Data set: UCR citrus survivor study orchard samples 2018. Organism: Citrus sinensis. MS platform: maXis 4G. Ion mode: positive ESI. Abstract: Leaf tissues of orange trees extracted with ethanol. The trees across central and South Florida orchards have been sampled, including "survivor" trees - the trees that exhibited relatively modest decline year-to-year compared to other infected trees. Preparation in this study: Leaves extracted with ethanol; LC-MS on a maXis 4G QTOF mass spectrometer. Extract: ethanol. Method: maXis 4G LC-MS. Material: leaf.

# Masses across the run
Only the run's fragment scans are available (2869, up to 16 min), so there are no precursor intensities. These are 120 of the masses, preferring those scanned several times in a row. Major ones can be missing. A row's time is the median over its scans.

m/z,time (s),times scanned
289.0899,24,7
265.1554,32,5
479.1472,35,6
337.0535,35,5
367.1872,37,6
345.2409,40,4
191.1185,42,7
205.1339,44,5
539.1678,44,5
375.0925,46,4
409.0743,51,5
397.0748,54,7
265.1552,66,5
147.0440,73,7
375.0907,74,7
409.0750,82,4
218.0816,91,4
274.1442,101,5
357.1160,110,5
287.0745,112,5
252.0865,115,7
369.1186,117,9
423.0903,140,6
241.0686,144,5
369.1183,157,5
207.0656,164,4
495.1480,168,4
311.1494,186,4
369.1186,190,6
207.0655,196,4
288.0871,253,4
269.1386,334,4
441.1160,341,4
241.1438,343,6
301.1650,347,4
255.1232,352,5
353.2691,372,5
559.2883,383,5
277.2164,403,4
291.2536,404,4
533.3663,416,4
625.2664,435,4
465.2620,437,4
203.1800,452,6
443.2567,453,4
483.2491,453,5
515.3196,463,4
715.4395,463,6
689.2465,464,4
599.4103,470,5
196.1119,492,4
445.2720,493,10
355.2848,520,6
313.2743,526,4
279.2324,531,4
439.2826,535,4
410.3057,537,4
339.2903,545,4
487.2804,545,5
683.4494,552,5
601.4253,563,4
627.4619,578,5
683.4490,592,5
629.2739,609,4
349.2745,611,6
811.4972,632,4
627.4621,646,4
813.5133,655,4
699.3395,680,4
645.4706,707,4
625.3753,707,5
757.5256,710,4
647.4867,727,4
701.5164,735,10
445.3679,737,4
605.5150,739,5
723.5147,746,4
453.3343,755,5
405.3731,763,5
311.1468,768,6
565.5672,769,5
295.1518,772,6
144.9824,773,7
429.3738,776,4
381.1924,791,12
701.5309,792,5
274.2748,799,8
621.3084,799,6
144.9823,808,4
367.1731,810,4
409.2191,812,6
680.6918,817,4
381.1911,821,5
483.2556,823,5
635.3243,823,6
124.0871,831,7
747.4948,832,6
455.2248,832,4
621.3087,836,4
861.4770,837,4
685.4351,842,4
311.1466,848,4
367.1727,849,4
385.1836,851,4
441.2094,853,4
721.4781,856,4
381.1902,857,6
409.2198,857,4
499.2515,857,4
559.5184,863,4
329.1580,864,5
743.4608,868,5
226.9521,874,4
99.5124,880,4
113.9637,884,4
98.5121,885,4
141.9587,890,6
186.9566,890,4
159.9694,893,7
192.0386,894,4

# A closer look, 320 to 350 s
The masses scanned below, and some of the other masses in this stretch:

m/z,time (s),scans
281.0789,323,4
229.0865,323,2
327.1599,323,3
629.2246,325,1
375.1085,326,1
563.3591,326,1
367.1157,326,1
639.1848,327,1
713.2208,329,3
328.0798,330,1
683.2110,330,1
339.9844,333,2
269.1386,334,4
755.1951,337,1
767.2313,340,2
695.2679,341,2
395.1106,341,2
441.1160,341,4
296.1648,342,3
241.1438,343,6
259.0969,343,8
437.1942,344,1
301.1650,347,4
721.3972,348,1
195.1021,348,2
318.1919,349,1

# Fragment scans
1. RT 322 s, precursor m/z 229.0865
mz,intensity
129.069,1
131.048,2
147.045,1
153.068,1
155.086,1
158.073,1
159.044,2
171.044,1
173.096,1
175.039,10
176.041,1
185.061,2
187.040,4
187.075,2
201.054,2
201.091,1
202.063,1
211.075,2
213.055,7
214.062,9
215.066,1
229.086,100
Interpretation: Ion C14H13O3+, likely [M+H]+ of C14H12O3; structure open.
Possible structures for C14H12O3 [M+H]+ (probability): Seselin, CC1(C)C=Cc2c(ccc3ccc(=O)oc23)O1 19%; Xanthyletin, CC1(C)C=Cc2cc3ccc(=O)oc3cc2O1 11%; none of these 70%
Fragment ions: m/z 229.086 precursor; m/z 214.062 C13H10O3+•; m/z 213.055 C13H9O3+ loss of CH4; m/z 211.075 C14H11O2+ loss of H2O; m/z 201.091 C13H13O2+ loss of CO; m/z 201.054 C12H9O3+ loss of C2H4; m/z 187.075 C12H11O2+ loss of C2H2O; m/z 187.040 C11H7O3+ loss of C3H6; m/z 185.061 C12H9O2+ loss of C2H4O; m/z 175.039 C10H7O3+ loss of C4H6; m/z 173.096 C12H13O+ loss of C2O2; m/z 171.044 C11H7O2+ loss of C3H6O; m/z 159.044 C10H7O2+ loss of C4H6O; m/z 158.073 C11H10O+•; m/z 155.086 C12H11+ loss of C2H2O3; m/z 131.048 C9H7O+ loss of C5H6O2

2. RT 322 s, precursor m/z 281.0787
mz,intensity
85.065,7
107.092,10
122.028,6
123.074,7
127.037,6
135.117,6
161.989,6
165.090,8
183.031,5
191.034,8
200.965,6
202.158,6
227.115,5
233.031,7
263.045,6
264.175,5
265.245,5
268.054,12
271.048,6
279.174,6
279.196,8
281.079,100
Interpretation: Ion formula probably C15H14NaO4+. May be an in-source fragment.

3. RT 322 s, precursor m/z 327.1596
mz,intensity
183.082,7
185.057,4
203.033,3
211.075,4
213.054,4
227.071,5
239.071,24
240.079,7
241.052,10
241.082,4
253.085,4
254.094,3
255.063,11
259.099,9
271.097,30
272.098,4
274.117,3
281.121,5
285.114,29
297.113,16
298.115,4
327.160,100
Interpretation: Composition C20H23O4+; not identified further. This scan alone may not settle the call.

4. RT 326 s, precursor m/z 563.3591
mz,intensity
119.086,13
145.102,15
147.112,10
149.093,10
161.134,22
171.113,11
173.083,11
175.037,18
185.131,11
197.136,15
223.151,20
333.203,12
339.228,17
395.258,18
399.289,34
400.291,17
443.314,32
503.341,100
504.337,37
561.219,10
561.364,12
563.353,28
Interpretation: Ion formula probably C32H51O8+. This scan alone may not settle the call.

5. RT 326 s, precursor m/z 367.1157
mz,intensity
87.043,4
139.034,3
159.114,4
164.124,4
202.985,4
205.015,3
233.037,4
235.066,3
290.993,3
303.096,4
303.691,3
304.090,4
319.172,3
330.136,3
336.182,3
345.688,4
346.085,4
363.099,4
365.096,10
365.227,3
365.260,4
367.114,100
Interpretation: Ion formula probably C19H20NaO6+.

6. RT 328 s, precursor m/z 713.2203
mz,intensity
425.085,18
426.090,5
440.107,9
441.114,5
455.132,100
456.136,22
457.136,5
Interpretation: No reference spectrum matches. Tentative formulas, best first: C34H37N2O15+ 0.35.

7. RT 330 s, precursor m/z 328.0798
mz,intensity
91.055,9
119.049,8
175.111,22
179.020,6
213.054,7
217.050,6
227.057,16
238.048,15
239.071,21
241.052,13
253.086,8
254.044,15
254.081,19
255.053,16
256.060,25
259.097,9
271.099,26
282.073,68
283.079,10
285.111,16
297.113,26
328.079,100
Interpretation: [M+H]+ of C15H12F3NO4; best candidate, uncertain: Fluazifop, CC(Oc1ccc(Oc2ccc(C(F)(F)F)cn2)cc1)C(=O)O.

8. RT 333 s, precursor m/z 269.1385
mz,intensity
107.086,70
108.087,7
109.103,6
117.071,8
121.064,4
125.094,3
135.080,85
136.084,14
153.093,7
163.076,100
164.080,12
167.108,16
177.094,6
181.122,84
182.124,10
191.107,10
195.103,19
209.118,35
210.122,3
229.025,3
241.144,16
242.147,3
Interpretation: Composition C14H21O5+; not identified further.
Fragment ions: m/z 241.144 C13H21O4+ loss of CO; m/z 209.118 C12H17O3+ loss of C2H4O2; m/z 195.103 C11H15O3+ loss of C3H6O2; m/z 191.107 C12H15O2+ loss of C2H6O3; m/z 181.122 C11H17O2+ loss of C3H4O3; m/z 163.076 C10H11O2+; m/z 135.080 C9H11O+; m/z 121.064 C8H9O+; m/z 117.071 C9H9+; m/z 107.086 C8H11+

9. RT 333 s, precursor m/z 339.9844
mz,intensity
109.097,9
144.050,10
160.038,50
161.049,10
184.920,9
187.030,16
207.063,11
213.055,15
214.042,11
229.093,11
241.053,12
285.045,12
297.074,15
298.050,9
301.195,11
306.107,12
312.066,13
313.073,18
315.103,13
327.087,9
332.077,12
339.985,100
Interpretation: Ion formula probably C11H12NNaO4PS2+.

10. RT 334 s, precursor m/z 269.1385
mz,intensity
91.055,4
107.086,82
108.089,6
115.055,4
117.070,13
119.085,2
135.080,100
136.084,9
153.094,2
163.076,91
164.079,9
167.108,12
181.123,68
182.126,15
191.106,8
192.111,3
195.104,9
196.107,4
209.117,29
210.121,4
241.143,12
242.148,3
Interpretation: Composition C14H21O5+; not identified further.
Fragment ions: m/z 241.143 C13H21O4+ loss of CO; m/z 209.117 C12H17O3+ loss of C2H4O2; m/z 191.106 C12H15O2+ loss of C2H6O3; m/z 181.123 C11H17O2+ loss of C3H4O3; m/z 163.076 C10H11O2+; m/z 135.080 C9H11O+; m/z 117.070 C9H9+; m/z 107.086 C8H11+; m/z 91.055 C7H7+

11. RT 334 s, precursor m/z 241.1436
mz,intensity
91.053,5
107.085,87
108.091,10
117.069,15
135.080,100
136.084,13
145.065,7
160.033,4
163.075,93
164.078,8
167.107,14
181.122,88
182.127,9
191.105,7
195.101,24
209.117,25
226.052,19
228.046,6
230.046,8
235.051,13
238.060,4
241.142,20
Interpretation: Ion C13H21O4+, likely [M+H]+ of C13H20O4; structure open.
Fragment ions: m/z 241.142 precursor; m/z 209.117 C12H17O3+ loss of CH4O; m/z 195.101 C11H15O3+ loss of C2H6O; m/z 181.122 C11H17O2+ loss of C2H4O2; m/z 167.107 C10H15O2+ loss of C3H6O2; m/z 163.075 C10H11O2+; m/z 145.065 C10H9O+; m/z 135.080 C9H11O+; m/z 107.085 C8H11+

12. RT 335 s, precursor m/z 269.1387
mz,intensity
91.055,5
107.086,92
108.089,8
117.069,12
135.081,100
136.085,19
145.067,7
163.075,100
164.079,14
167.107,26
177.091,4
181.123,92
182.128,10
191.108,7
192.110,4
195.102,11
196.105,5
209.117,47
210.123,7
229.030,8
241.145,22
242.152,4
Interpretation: Composition C14H21O5+; not identified further.
Fragment ions: m/z 209.117 C12H17O3+ loss of C2H4O2; m/z 195.102 C11H15O3+ loss of C3H6O2; m/z 181.123 C11H17O2+ loss of C3H4O3; m/z 167.107 C10H15O2+; m/z 163.075 C10H11O2+; m/z 135.081 C9H11O+; m/z 117.069 C9H9+; m/z 107.086 C8H11+; m/z 91.055 C7H7+

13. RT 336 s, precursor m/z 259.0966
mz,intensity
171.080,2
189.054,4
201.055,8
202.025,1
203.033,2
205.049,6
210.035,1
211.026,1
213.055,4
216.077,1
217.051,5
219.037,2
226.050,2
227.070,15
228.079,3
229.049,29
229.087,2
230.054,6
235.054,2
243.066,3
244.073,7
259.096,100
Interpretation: Ion C15H15O4+, likely [M+H]+ of C15H14O4; structure open.
Possible structures for C15H14O4 [M+H]+ (probability): Xanthoxyletin, COc1c2c(cc3oc(=O)ccc13)OC(C)(C)C=C2 24%; 5-Methoxyseselin, COc1cc2c(c3oc(=O)ccc13)C=CC(C)(C)O2 7%; none of these 69%
Fragment ions: m/z 259.096 precursor; m/z 244.073 C14H12O4+•; m/z 243.066 C14H11O4+ loss of CH4; m/z 229.087 C14H13O3+ loss of CH2O; m/z 229.049 C13H9O4+ loss of C2H6; m/z 227.070 C14H11O3+ loss of CH4O; m/z 217.051 C12H9O4+ loss of C3H6; m/z 213.055 C13H9O3+ loss of C2H6O; m/z 205.049 C11H9O4+ loss of C4H6; m/z 203.033 C11H7O4+ loss of C4H8; m/z 201.055 C12H9O3+ loss of C3H6O; m/z 171.080 C12H11O+ loss of C3H4O3

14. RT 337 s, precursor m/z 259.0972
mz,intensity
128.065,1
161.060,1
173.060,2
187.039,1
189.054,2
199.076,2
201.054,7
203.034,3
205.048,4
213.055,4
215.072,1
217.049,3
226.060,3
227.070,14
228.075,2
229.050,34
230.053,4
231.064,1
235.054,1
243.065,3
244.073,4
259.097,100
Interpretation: Ion C15H15O4+, likely [M+H]+ of C15H14O4; structure open.
Possible structures for C15H14O4 [M+H]+ (probability): Xanthoxyletin, COc1c2c(cc3oc(=O)ccc13)OC(C)(C)C=C2 24%; 5-Methoxyseselin, COc1cc2c(c3oc(=O)ccc13)C=CC(C)(C)O2 7%; none of these 69%
Fragment ions: m/z 259.097 precursor; m/z 244.073 C14H12O4+•; m/z 243.065 C14H11O4+ loss of CH4; m/z 229.050 C13H9O4+ loss of C2H6; m/z 227.070 C14H11O3+ loss of CH4O; m/z 213.055 C13H9O3+ loss of C2H6O; m/z 203.034 C11H7O4+ loss of C4H8; m/z 199.076 C13H11O2+ loss of C2H4O2; m/z 189.054 C11H9O3+ loss of C4H6O; m/z 173.060 C11H9O2+ loss of C4H6O2

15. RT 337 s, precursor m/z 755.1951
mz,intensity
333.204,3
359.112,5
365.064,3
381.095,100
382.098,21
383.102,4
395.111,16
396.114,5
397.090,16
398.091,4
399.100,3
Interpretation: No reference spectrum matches. Tentative formulas, best first: C38H36NaO15+ 0.41.

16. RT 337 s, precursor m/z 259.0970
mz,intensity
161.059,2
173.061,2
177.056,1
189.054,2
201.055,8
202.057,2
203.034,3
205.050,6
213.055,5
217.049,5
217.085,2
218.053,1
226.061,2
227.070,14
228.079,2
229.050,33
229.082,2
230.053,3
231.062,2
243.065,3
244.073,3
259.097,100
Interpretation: Ion C15H15O4+, likely [M+H]+ of C15H14O4; structure open.
Possible structures for C15H14O4 [M+H]+ (probability): Xanthoxyletin, COc1c2c(cc3oc(=O)ccc13)OC(C)(C)C=C2 24%; 5-Methoxyseselin, COc1cc2c(c3oc(=O)ccc13)C=CC(C)(C)O2 7%; none of these 69%
Fragment ions: m/z 259.097 precursor; m/z 243.065 C14H11O4+ loss of CH4; m/z 229.050 C13H9O4+ loss of C2H6; m/z 227.070 C14H11O3+ loss of CH4O; m/z 217.049 C12H9O4+ loss of C3H6; m/z 213.055 C13H9O3+ loss of C2H6O; m/z 205.050 C11H9O4+ loss of C4H6; m/z 203.034 C11H7O4+ loss of C4H8; m/z 201.055 C12H9O3+ loss of C3H6O; m/z 189.054 C11H9O3+ loss of C4H6O; m/z 177.056 C10H9O3+ loss of C5H6O; m/z 173.061 C11H9O2+ loss of C4H6O2

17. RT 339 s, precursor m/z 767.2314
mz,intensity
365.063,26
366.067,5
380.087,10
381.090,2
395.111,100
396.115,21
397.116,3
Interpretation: Composition C40H40NaO14+; not identified further.
Fragment ions: m/z 395.111 C20H20NaO7+; m/z 380.087 C19H17NaO7+•; m/z 365.063 C18H14NaO7+

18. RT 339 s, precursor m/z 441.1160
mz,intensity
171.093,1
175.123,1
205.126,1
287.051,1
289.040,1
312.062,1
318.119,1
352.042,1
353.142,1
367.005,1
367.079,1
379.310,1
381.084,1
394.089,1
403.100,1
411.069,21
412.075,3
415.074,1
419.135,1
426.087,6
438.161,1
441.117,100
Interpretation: Ion C21H22NaO9+, likely [M+Na]+ of C21H22O9; structure open.
Fragment ions: m/z 441.117 precursor; m/z 411.069 C19H16NaO9+ loss of C2H6; m/z 403.100 C18H20NaO9+ loss of C3H2; m/z 367.079 C18H16NaO7+ loss of C3H6O2

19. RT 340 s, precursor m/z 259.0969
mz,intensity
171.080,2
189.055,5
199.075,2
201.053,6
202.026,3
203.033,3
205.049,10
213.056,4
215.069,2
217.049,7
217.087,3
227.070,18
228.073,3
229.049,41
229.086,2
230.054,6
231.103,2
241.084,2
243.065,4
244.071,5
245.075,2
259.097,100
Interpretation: Ion C15H15O4+, likely [M+H]+ of C15H14O4; structure open.
Possible structures for C15H14O4 [M+H]+ (probability): Xanthoxyletin, COc1c2c(cc3oc(=O)ccc13)OC(C)(C)C=C2 24%; 5-Methoxyseselin, COc1cc2c(c3oc(=O)ccc13)C=CC(C)(C)O2 7%; none of these 69%
Fragment ions: m/z 259.097 precursor; m/z 243.065 C14H11O4+ loss of CH4; m/z 229.049 C13H9O4+ loss of C2H6; m/z 227.070 C14H11O3+ loss of CH4O; m/z 217.087 C13H13O3+ loss of C2H2O; m/z 205.049 C11H9O4+ loss of C4H6; m/z 203.033 C11H7O4+ loss of C4H8; m/z 199.075 C13H11O2+ loss of C2H4O2; m/z 189.055 C11H9O3+ loss of C4H6O; m/z 171.080 C12H11O+ loss of C3H4O3

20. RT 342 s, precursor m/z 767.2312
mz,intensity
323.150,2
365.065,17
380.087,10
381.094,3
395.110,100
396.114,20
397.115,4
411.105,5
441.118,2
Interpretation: Composition C40H40NaO14+; not identified further.
Fragment ions: m/z 411.105 C20H20NaO8+; m/z 395.110 C20H20NaO7+

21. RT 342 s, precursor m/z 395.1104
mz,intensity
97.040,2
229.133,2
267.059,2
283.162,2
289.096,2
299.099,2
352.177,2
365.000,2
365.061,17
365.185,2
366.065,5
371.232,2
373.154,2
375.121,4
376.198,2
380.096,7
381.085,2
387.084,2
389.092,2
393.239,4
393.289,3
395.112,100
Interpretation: Ion formula probably C20H20NaO7+.

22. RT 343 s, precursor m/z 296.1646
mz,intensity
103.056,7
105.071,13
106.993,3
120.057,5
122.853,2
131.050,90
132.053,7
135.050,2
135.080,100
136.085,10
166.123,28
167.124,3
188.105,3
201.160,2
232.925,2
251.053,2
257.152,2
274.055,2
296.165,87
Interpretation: Ion C19H22NO2+, likely [M+H]+ of C19H21NO2; structure open. This scan alone may not settle the call.
Possible structures for C19H21NO2 [M+H]+ (probability): Herclavine, COc1ccc(CCN(C)C(=O)C=Cc2ccccc2)cc1 31%; none of these 69%
Fragment ions: m/z 296.165 precursor; m/z 166.123 C10H16NO+; m/z 135.080 C9H11O+; m/z 131.050 C9H7O+; m/z 105.071 C8H9+

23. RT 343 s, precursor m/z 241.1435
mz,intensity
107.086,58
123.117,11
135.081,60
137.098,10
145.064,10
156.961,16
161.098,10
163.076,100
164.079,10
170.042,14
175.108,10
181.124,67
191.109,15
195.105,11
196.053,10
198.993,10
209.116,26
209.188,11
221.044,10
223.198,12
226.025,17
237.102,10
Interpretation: Ion formula probably C13H21O4+.
Possible structures for C13H20O4 [M+H]+ (probability): Phomopsiketone D, CCCC1CC2=C(C(O)CCC2=O)C(OC)O1 29%; CCOC(=O)C1=C2OCC(OC)C2C(C)CC1 15%; CCOC(=O)C1=C2OCC(OC)C2CCCC1 5%; none of these 51%
Fragment ions: m/z 163.076 C10H11O2+; m/z 135.081 C9H11O+; m/z 123.117 C9H15+; m/z 107.086 C8H11+

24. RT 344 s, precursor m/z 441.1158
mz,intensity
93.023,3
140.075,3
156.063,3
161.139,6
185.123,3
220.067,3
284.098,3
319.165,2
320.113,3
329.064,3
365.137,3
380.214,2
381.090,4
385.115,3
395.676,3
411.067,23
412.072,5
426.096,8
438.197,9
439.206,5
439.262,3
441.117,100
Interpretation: Composition C21H22NaO9+; not identified further.

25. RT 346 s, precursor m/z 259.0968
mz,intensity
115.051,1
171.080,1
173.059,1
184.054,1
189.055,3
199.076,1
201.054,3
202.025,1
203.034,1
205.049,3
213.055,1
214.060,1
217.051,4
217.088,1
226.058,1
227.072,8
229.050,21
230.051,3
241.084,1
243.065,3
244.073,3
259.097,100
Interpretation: Ion C15H15O4+, likely [M+H]+ of C15H14O4; structure open.
Possible structures for C15H14O4 [M+H]+ (probability): Xanthoxyletin, COc1c2c(cc3oc(=O)ccc13)OC(C)(C)C=C2 24%; 5-Methoxyseselin, COc1cc2c(c3oc(=O)ccc13)C=CC(C)(C)O2 7%; none of these 69%
Fragment ions: m/z 259.097 precursor; m/z 244.073 C14H12O4+•; m/z 243.065 C14H11O4+ loss of CH4; m/z 229.050 C13H9O4+ loss of C2H6; m/z 213.055 C13H9O3+ loss of C2H6O; m/z 205.049 C11H9O4+ loss of C4H6; m/z 203.034 C11H7O4+ loss of C4H8; m/z 201.054 C12H9O3+ loss of C3H6O; m/z 199.076 C13H11O2+ loss of C2H4O2; m/z 189.055 C11H9O3+ loss of C4H6O; m/z 171.080 C12H11O+ loss of C3H4O3

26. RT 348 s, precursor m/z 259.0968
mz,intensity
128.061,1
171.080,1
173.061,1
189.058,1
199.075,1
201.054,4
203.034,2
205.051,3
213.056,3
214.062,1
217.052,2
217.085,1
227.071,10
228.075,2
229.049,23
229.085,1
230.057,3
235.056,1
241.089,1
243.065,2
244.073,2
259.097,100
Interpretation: Ion C15H15O4+, likely [M+H]+ of C15H14O4; structure open.
Possible structures for C15H14O4 [M+H]+ (probability): Xanthoxyletin, COc1c2c(cc3oc(=O)ccc13)OC(C)(C)C=C2 24%; 5-Methoxyseselin, COc1cc2c(c3oc(=O)ccc13)C=CC(C)(C)O2 7%; none of these 69%
Fragment ions: m/z 259.097 precursor; m/z 244.073 C14H12O4+•; m/z 243.065 C14H11O4+ loss of CH4; m/z 230.057 C13H10O4+•; m/z 229.049 C13H9O4+ loss of C2H6; m/z 227.071 C14H11O3+ loss of CH4O; m/z 213.056 C13H9O3+ loss of C2H6O; m/z 203.034 C11H7O4+ loss of C4H8; m/z 201.054 C12H9O3+ loss of C3H6O; m/z 199.075 C13H11O2+ loss of C2H4O2; m/z 171.080 C12H11O+ loss of C3H4O3

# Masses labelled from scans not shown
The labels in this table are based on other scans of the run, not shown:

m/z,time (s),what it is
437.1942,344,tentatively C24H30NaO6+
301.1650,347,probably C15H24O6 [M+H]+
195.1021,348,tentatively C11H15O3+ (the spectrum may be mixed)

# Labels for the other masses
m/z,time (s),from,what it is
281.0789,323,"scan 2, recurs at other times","tentatively C15H14NaO4+ (perhaps background, or a peak's tail)"
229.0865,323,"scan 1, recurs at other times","probably C14H12O3 [M+H]+ (perhaps background, or a peak's tail)"
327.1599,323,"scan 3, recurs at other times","probably C20H23O4+ (perhaps background, or a peak's tail)"
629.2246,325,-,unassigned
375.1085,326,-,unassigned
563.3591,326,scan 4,tentatively C32H51O8+
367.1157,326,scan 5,tentatively C19H20NaO6+
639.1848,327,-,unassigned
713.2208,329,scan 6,unassigned
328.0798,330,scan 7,"tentatively Fluazifop, C15H12F3NO4 [M+H]+"
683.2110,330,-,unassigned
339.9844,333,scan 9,tentatively C11H12NNaO4PS2+
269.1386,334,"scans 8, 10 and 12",C14H21O5+
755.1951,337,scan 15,unassigned
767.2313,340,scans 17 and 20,C40H40NaO14+
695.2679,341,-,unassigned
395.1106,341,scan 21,tentatively C20H20NaO7+
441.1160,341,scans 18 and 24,probably C21H22O9 [M+Na]+
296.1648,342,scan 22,probably C19H21NO2 [M+H]+
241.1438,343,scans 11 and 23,probably C13H20O4 [M+H]+
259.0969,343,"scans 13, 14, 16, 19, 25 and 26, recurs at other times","probably C15H14O4 [M+H]+ (perhaps background, or a peak's tail)"
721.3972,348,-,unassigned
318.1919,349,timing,probably [M+NH4]+ of the molecule that gives 301.1650 (C15H24O6)

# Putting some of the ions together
- At 347 s, 2 masses probably come from one molecule, C15H24O6: 301.1650 [M+H]+ and 318.1919 [M+NH4]+.